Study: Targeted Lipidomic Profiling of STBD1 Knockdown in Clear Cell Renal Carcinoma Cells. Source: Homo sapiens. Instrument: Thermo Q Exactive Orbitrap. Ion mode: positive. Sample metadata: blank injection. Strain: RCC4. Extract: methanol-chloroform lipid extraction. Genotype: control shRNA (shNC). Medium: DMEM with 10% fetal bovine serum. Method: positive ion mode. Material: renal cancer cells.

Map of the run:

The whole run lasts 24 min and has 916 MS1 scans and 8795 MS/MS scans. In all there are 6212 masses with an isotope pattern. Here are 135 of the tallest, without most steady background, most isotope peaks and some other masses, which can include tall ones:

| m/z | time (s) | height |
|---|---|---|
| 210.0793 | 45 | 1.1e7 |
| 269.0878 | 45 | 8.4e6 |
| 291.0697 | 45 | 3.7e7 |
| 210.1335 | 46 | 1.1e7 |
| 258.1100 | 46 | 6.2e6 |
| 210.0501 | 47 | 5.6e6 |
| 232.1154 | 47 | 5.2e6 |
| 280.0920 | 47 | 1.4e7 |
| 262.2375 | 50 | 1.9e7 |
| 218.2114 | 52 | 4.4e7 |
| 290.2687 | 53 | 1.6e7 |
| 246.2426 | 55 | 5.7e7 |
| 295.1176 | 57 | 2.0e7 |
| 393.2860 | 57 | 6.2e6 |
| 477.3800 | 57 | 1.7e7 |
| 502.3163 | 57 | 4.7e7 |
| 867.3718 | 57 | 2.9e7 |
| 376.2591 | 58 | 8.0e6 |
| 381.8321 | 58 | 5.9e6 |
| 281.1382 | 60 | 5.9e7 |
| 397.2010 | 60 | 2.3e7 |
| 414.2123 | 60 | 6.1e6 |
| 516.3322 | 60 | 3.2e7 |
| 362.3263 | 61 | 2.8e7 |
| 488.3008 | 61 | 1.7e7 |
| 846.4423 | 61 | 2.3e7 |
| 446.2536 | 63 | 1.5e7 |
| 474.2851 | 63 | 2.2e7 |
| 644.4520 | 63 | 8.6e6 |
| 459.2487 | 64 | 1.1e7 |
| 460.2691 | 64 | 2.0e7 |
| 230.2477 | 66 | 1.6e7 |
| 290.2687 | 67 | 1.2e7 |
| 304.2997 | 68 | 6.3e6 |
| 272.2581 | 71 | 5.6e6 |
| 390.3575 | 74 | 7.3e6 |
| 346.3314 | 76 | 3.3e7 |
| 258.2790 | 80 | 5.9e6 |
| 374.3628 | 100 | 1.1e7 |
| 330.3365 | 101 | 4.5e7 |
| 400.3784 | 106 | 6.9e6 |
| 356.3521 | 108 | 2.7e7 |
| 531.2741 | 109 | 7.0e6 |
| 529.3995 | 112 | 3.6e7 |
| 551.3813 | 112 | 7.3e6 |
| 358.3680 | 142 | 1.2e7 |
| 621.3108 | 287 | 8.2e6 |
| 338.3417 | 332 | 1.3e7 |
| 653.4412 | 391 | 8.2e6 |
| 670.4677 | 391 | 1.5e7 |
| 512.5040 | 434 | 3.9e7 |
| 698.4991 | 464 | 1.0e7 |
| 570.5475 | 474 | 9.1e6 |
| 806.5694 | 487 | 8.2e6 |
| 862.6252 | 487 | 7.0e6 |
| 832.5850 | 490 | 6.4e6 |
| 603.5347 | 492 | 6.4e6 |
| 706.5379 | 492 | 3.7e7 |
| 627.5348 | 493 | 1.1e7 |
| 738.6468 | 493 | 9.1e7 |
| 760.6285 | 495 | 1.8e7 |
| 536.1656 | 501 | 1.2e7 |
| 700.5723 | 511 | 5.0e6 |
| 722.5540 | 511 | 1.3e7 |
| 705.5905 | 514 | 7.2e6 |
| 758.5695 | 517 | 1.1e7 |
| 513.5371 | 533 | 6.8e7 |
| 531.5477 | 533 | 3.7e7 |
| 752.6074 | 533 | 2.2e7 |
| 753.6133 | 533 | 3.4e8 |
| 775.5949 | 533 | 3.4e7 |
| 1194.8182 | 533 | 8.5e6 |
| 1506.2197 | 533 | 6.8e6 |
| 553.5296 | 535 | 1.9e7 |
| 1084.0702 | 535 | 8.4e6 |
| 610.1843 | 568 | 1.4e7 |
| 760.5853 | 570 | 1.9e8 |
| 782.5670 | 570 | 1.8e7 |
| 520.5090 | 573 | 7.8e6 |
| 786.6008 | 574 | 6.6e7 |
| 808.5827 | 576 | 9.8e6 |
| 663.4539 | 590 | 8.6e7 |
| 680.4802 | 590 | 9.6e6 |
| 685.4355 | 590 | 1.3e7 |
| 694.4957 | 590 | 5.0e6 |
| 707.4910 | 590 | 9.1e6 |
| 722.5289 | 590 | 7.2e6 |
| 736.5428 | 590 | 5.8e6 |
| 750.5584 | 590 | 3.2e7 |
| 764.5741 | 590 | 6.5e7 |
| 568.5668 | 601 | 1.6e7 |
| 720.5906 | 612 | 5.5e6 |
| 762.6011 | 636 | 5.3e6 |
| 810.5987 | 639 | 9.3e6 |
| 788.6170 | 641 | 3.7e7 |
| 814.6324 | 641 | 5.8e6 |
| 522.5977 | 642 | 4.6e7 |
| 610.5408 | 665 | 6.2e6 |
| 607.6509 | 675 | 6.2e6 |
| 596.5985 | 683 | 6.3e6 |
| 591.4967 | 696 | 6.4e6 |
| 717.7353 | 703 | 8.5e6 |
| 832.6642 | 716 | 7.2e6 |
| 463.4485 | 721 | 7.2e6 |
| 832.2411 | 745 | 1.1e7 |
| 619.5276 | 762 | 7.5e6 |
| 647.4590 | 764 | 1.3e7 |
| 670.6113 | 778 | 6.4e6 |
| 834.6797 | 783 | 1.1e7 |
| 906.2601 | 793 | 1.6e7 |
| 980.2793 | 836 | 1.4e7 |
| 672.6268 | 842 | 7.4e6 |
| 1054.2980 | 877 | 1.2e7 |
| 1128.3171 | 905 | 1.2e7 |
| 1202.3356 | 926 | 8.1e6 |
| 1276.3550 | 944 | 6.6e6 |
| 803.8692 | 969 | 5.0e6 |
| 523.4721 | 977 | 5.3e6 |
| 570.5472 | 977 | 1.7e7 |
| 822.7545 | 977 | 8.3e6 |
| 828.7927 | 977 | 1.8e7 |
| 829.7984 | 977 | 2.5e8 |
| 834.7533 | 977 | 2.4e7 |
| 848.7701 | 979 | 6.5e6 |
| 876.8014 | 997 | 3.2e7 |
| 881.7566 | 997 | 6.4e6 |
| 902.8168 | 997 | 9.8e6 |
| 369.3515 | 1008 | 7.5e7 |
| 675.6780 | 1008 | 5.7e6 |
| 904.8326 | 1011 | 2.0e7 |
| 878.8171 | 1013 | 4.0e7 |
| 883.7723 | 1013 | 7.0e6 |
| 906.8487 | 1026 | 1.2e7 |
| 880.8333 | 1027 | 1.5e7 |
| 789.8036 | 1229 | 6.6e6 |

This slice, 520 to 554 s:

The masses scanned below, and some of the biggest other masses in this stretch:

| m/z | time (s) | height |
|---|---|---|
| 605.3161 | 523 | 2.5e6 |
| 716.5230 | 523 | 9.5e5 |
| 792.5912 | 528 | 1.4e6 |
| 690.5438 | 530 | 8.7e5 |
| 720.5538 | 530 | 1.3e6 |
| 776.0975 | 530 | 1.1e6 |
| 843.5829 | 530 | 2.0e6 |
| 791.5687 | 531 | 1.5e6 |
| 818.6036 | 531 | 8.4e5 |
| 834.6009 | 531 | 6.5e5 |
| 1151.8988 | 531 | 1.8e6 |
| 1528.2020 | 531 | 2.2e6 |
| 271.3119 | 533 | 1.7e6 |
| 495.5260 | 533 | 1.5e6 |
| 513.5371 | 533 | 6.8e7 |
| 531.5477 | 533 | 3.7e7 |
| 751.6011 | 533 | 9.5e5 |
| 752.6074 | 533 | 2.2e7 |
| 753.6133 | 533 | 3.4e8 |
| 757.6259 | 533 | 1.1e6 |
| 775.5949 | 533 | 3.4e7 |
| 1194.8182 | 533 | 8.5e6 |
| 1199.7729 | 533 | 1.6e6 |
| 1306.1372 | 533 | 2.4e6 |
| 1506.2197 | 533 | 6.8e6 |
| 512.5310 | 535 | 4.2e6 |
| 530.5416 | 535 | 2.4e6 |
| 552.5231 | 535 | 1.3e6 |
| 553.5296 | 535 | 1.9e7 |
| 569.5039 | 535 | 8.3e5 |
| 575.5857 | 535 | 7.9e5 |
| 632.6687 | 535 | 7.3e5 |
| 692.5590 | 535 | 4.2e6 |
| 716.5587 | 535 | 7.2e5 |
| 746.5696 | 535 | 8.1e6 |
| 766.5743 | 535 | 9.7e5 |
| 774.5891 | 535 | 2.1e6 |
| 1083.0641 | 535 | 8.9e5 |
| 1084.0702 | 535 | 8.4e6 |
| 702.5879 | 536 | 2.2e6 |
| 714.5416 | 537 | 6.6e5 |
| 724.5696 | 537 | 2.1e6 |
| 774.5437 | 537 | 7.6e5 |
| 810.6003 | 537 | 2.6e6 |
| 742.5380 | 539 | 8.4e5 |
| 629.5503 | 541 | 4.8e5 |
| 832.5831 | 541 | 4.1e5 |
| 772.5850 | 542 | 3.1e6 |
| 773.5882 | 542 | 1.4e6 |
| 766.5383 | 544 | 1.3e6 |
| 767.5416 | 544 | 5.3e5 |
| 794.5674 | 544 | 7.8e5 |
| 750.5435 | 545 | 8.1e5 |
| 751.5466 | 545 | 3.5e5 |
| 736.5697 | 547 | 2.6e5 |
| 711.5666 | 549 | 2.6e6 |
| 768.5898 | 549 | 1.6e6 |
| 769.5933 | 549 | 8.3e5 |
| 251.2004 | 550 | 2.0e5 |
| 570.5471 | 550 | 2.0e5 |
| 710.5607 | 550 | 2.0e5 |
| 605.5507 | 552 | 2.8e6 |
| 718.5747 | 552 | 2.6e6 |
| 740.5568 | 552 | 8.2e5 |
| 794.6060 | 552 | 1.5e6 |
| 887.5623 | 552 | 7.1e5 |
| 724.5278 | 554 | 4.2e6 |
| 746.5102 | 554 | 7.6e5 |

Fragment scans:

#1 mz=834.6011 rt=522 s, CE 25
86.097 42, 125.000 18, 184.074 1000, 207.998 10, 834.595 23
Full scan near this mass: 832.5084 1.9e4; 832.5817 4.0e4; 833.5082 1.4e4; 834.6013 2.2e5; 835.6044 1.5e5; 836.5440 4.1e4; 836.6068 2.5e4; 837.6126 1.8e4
Likely formula C48H84NO8P ([M+H]+, ion C48H85NO8P+). (p = 1.00). Likely class: Glycerophospholipids.
Fragment ions: 834.595 precursor | 184.074 C5H15NO4P+ | 86.097 C5H12N+

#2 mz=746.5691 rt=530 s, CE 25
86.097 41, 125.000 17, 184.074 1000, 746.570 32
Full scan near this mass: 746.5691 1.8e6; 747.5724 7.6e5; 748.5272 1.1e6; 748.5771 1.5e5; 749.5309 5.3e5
Likely formula C41H80NO8P ([M+H]+, ion C41H81NO8P+). (p = 0.92). Likely class: Glycerophospholipids.
Fragment ions: 746.570 precursor | 184.074 C5H15NO4P+ | 86.097 C5H12N+

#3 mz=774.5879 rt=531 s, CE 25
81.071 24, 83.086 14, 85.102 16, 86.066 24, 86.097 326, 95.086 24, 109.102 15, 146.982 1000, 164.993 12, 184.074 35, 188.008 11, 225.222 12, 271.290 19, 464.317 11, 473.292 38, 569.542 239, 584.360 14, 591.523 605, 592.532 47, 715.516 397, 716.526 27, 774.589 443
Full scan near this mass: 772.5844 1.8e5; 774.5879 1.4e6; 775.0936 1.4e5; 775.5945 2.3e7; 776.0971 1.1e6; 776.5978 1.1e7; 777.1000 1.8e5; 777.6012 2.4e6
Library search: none. No confident formula. Neutral losses: C3H9N to 715.516. By mass alone: 86.097 C5H12N+.

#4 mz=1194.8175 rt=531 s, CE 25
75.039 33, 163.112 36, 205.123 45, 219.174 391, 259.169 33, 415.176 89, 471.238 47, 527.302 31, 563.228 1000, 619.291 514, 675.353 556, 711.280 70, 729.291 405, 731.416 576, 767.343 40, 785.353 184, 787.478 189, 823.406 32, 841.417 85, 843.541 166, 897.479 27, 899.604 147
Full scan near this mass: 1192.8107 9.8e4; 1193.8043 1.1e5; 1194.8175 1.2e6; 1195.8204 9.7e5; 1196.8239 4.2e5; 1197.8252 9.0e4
Tentative composition C73H112NO12+.

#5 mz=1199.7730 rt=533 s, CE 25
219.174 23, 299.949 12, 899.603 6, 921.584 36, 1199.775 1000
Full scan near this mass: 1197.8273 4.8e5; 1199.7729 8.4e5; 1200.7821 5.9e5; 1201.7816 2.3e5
Tentative composition C73H108NaO12+.

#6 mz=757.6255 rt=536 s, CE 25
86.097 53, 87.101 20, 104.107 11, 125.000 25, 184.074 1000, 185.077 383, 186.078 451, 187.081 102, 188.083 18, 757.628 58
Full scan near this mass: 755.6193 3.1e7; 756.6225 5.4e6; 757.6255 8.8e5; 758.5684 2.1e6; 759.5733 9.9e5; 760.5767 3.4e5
[M+H]+ of SM 38:2;O2, C43H85N2O6P (rule-based lipid annotation).
Fragment ions: 757.628 precursor | 184.074 C5H15NO4P+ | 86.097 C5H12N+

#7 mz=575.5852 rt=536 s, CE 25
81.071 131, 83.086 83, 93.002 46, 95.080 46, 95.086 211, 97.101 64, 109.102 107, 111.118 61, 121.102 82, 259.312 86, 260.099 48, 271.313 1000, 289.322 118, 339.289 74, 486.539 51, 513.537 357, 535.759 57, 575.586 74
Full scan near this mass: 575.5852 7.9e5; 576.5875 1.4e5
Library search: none. No confident formula. By mass alone: 121.102 C9H13+, 111.118 C8H15+, 109.102 C8H13+, 97.101 C7H13+, 95.086 C7H11+, 83.086 C6H11+, 81.071 C6H9+.

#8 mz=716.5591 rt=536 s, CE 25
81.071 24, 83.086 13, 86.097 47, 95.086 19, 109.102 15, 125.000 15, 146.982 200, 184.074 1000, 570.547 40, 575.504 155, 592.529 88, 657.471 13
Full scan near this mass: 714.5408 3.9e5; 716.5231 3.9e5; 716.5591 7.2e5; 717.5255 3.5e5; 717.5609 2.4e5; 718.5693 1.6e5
Likely formula C40H78NO7P ([M+H]+, ion C40H79NO7P+). (p = 0.92). Likely class: Glycerophospholipids.
Fragment ions: 184.074 C5H15NO4P+ | 86.097 C5H12N+

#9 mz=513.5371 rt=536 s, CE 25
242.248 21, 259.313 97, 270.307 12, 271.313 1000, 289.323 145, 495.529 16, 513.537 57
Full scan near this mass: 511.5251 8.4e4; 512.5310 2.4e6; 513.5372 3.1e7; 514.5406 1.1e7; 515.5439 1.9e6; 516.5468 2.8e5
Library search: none. Formula candidates: C32H69N2O2+, score 0.23.

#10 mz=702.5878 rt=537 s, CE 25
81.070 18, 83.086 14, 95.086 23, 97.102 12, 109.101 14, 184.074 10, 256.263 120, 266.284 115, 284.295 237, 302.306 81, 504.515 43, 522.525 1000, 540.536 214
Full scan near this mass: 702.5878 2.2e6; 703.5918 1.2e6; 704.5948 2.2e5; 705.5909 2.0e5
The ion is C40H80NO8+.

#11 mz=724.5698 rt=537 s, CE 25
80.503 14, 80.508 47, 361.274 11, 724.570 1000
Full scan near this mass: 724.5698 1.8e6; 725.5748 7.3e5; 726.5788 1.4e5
The ion is C40H79NNaO8+. This ion alone may not settle the call.

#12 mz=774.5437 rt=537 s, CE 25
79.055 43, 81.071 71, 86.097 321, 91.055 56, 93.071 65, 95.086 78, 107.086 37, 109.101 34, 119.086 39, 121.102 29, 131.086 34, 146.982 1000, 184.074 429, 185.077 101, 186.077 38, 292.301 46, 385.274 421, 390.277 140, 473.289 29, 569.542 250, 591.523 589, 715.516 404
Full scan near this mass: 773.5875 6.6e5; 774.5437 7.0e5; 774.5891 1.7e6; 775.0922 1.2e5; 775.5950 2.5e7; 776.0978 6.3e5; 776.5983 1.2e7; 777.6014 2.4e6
The ion is C45H77NO7P+. The spectrum may be mixed.

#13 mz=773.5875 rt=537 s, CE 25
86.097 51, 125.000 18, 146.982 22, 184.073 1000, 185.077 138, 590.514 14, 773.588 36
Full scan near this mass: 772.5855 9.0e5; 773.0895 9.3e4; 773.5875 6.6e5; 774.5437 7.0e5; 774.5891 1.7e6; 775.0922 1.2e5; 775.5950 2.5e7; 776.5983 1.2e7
Tentative composition C43H83NO8P+.

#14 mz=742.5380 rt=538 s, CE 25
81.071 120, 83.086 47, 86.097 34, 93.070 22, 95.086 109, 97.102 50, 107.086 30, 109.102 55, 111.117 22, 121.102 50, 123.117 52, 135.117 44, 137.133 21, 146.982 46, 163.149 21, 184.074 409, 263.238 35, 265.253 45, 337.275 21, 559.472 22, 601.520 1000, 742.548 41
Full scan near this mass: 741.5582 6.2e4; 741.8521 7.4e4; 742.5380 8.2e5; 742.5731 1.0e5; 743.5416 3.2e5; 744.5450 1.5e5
The ion is C41H77NO8P+.

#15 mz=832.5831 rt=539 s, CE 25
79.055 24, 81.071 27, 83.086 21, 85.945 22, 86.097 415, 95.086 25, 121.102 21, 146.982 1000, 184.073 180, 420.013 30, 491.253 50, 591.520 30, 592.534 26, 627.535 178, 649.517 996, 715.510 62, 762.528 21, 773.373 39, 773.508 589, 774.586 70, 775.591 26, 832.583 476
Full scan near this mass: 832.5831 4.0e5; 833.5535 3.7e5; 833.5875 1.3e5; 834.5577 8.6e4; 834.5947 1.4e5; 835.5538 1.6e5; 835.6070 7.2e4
Likely formula C46H84NO8P ([M+Na]+, ion C46H84NNaO8P+). (p = 0.96). Likely class: Glycerophospholipids.
Fragment ions: 832.583 precursor | 715.510 C43H72O6P+ | 627.535 C39H72NaO4+ | 146.982 C2H5NaO4P+ | 86.097 C5H12N+

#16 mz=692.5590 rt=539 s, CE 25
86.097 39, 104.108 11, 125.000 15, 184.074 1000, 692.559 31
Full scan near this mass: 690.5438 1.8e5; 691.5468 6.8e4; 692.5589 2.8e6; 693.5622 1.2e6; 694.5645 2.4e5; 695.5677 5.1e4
[M+H]+ of PC O-30:0, C38H78NO7P. (p = 0.97).
Fragment ions: 692.559 precursor | 184.074 C5H15NO4P+

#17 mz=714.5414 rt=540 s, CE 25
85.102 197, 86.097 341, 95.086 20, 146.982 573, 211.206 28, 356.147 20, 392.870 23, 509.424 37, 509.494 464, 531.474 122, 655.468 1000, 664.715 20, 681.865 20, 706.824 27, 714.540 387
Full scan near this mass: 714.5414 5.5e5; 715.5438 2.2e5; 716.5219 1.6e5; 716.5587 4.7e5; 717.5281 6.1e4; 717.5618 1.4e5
Elutes with scan 16, and together they fit one molecule, C38H78NO7P, as [M+H]+ there and [M+Na]+ here. [M+Na]+ of LPC 30:0, C38H78NO7P. (p = 0.96).
Fragment ions: 714.540 precursor | 655.468 C35H69NaO7P+ (C3H9N lost) | 509.494 C33H65O3+ | 146.982 C2H5NaO4P+ | 86.097 C5H12N+ | 85.102 C6H13+

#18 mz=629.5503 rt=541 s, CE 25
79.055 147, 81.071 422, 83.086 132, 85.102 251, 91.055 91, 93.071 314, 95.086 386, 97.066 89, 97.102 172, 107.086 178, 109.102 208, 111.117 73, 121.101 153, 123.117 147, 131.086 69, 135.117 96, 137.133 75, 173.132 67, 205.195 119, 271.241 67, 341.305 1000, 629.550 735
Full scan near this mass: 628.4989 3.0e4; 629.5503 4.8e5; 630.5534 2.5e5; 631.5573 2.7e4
Tentative composition C41H73O4+. (p = 0.74).
Fragment ions: 629.550 precursor | 205.195 C15H25+ | 173.132 C13H17+ | 137.133 C10H17+ | 135.117 C10H15+ | 131.086 C10H11+ | 123.117 C9H15+ | 121.101 C9H13+ | 111.117 C8H15+ | 109.102 C8H13+ | 107.086 C8H11+ | 97.102 C7H13+ | 97.066 C6H9O+ | 95.086 C7H11+ | 93.071 C7H9+ | 91.055 C7H7+ | 85.102 C6H13+ | 83.086 C6H11+ | 81.071 C6H9+ | 79.055 C6H7+

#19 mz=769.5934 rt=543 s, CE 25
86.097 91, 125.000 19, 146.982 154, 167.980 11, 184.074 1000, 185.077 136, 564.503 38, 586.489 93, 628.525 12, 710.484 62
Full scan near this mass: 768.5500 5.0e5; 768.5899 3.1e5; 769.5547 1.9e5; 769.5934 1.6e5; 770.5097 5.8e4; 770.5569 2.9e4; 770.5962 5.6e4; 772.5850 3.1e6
Probably PC O-36:4, C44H82NO7P, as [M+H]+. The selected precursor is its M+1 isotope peak. (p = 0.89) The spectrum may be mixed.

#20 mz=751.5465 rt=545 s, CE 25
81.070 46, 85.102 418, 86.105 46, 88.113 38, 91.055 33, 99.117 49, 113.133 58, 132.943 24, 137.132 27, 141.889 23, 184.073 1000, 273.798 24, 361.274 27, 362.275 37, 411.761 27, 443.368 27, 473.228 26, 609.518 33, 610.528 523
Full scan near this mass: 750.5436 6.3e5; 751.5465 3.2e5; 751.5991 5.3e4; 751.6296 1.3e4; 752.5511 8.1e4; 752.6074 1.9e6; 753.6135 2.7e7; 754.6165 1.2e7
The ion is C43H77NO7P+. The selected precursor is its M+1 isotope peak. (p = 0.97)

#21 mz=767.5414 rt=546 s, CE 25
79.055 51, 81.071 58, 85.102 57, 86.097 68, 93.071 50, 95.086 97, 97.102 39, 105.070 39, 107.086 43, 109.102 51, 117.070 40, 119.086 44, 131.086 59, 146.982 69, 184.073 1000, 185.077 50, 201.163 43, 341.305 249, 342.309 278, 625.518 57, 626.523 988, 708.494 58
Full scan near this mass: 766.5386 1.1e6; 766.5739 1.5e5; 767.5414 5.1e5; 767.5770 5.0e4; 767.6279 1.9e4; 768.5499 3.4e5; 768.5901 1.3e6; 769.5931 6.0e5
The ion is C43H77NO8P+. The selected precursor is its M+1 isotope peak. (p = 0.96)

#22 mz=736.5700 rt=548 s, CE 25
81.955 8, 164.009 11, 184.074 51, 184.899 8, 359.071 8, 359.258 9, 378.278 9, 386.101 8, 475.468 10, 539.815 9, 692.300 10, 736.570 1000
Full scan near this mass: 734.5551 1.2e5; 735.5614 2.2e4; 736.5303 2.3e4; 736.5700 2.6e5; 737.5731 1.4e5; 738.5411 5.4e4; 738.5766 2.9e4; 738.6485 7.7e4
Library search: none. Formula candidates: C41H79NNaO8+, score 0.42.

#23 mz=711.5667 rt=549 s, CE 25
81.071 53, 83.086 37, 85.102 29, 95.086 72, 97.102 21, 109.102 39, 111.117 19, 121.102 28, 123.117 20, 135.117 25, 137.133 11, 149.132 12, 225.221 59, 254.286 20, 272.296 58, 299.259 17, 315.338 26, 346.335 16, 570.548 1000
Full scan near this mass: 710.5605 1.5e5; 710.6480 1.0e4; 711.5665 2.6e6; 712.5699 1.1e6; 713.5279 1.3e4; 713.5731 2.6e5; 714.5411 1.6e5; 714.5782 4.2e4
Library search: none. No confident formula. By mass alone: 95.086 C7H11+, 81.071 C6H9+.

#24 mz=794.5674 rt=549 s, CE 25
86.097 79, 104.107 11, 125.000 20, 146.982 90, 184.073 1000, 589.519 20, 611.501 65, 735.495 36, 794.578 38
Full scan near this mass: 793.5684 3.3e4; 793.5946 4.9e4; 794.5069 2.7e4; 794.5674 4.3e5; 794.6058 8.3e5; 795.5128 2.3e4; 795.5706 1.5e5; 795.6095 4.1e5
The ion is C43H82NNaO8P+. (p = 0.98). Likely class: Glycerophospholipids. This ion alone may not settle the call.
Fragment ions: 794.578 precursor | 146.982 C2H5NaO4P+ | 86.097 C5H12N+

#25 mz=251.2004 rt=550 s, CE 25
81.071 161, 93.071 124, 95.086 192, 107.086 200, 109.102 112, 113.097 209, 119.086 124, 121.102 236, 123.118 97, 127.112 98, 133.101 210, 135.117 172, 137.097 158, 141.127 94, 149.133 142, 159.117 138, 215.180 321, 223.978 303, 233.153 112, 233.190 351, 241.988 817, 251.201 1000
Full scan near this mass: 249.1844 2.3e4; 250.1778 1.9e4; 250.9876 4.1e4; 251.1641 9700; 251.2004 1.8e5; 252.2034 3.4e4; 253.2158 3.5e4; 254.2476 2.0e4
The ion is C16H27O2+. (p = 0.91).
Fragment ions: 251.201 precursor | 233.190 C16H25O+ (H2O lost) | 215.180 C16H23+ (2 H2O lost) | 149.133 C11H17+ | 141.127 C9H17O+ | 137.097 C9H13O+ | 135.117 C10H15+ | 133.101 C10H13+ | 127.112 C8H15O+ | 123.118 C9H15+ | 121.102 C9H13+ | 119.086 C9H11+ | 113.097 C7H13O+ | 109.102 C8H13+ | 107.086 C8H11+ | 95.086 C7H11+ | 93.071 C7H9+ | 81.071 C6H9+

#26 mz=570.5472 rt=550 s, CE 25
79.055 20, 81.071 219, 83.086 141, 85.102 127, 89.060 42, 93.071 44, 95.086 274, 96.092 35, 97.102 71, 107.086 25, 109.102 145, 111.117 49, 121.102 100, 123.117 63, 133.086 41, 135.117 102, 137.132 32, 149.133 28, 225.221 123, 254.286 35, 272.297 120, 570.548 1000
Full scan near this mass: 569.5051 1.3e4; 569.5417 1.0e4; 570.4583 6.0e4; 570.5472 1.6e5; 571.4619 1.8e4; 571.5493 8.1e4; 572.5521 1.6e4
Tentative composition C35H72NO4+. The call may need more than this one scan. (p = 0.62).
Fragment ions: 570.548 precursor | 272.297 C17H38NO+ | 254.286 C17H36N+ | 149.133 C11H17+ | 137.132 C10H17+ | 135.117 C10H15+ | 123.117 C9H15+ | 121.102 C9H13+ | 111.117 C8H15+ | 109.102 C8H13+ | 107.086 C8H11+ | 97.102 C7H13+ | 95.086 C7H11+ | 93.071 C7H9+ | 85.102 C6H13+ | 83.086 C6H11+ | 81.071 C6H9+ | 79.055 C6H7+

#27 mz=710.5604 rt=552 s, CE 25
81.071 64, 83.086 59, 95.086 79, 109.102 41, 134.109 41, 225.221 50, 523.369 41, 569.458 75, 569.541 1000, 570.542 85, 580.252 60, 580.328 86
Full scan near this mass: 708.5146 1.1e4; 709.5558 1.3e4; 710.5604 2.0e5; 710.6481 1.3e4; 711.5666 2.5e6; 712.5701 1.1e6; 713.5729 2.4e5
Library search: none. No confident formula. By mass alone: 95.086 C7H11+, 83.086 C6H11+, 81.071 C6H9+.

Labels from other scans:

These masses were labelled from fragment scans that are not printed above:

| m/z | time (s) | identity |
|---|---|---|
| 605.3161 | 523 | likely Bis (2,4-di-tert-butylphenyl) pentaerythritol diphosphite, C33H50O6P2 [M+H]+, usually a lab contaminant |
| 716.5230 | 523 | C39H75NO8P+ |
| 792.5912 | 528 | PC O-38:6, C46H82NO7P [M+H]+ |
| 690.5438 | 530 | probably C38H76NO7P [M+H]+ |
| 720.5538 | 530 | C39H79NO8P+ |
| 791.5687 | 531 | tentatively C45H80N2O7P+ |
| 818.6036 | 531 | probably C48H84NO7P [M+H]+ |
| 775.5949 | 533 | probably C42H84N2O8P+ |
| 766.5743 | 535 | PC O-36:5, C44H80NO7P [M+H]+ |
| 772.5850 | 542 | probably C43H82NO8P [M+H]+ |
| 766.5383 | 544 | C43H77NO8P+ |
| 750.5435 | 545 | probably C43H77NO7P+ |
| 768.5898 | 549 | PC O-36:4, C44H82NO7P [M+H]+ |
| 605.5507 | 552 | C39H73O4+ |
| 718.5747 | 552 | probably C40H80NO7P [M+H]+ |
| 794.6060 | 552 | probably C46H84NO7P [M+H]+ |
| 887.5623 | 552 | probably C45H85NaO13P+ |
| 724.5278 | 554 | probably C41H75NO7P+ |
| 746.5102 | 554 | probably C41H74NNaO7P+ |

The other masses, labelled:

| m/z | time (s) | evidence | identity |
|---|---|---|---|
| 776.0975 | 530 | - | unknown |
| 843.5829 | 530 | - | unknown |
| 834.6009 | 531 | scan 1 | probably C48H84NO8P [M+H]+ |
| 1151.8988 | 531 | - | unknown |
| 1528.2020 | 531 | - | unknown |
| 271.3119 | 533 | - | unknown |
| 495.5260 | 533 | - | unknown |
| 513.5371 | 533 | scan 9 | unknown |
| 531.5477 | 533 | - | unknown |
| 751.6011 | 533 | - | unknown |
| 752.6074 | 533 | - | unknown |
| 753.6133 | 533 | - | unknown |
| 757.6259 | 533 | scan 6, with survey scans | probably an isotope peak of 753.6133, and not the ion that its scan alone suggests |
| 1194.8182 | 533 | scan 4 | tentatively C73H112NO12+ |
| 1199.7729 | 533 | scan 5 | tentatively C73H108NaO12+ |
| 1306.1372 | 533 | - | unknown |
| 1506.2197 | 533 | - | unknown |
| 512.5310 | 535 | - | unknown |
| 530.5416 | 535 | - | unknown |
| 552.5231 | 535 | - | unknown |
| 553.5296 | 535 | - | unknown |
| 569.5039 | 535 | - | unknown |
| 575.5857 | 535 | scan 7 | unknown |
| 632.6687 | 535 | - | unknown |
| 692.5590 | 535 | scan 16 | PC O-30:0, C38H78NO7P [M+H]+ |
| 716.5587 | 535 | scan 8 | probably C40H78NO7P [M+H]+ |
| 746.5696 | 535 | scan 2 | probably C41H80NO8P [M+H]+ |
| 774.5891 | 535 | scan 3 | unknown |
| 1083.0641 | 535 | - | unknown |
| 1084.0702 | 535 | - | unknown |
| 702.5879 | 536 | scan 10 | probably C40H80NO8+ |
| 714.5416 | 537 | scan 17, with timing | probably [M+Na]+ of the molecule that gives 692.5590 (PC O-30:0) |
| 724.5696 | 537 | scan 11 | probably C40H79NNaO8+ |
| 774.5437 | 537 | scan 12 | probably C45H77NO7P+ (the spectrum may be mixed) |
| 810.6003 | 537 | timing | probably [M+H]+ of the molecule that gives 832.5831 (C46H84NO8P) |
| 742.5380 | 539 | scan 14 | probably C41H77NO8P+ |
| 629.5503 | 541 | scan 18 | tentatively C41H73O4+ |
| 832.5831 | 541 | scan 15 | probably C46H84NO8P [M+Na]+ |
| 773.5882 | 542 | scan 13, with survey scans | probably an isotope peak of 772.5850 |
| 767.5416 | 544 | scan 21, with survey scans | probably an isotope peak of 766.5383 |
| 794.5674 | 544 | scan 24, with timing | probably [M+Na]+ of the molecule that gives 772.5850 (C43H82NO8P) |
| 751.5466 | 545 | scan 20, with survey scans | probably an isotope peak of 750.5435 |
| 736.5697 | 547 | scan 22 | unknown |
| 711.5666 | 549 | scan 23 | unknown |
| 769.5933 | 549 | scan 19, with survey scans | probably an isotope peak of 768.5898 |
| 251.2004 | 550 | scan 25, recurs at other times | C16H27O2+ (perhaps background, or a peak's tail) |
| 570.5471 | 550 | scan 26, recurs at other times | tentatively C35H72NO4+ (perhaps background, or a peak's tail) |
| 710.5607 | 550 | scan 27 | unknown |
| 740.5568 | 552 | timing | probably [M+Na]+ of the molecule that gives 718.5747 (C40H80NO7P) |

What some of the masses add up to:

- At 535 s, 2 masses probably come from one molecule, PC O-30:0 (C38H78NO7P): 692.5590 [M+H]+ and 714.5416 [M+Na]+.
- At 541 s, 2 masses probably come from one molecule, C46H84NO8P: 832.5831 [M+Na]+ and 810.6003 [M+H]+.
- At 542 s, 2 masses probably come from one molecule, C43H82NO8P: 772.5850 [M+H]+ and 794.5674 [M+Na]+.
- At 552 s, 2 masses probably come from one molecule, C40H80NO7P: 718.5747 [M+H]+ and 740.5568 [M+Na]+.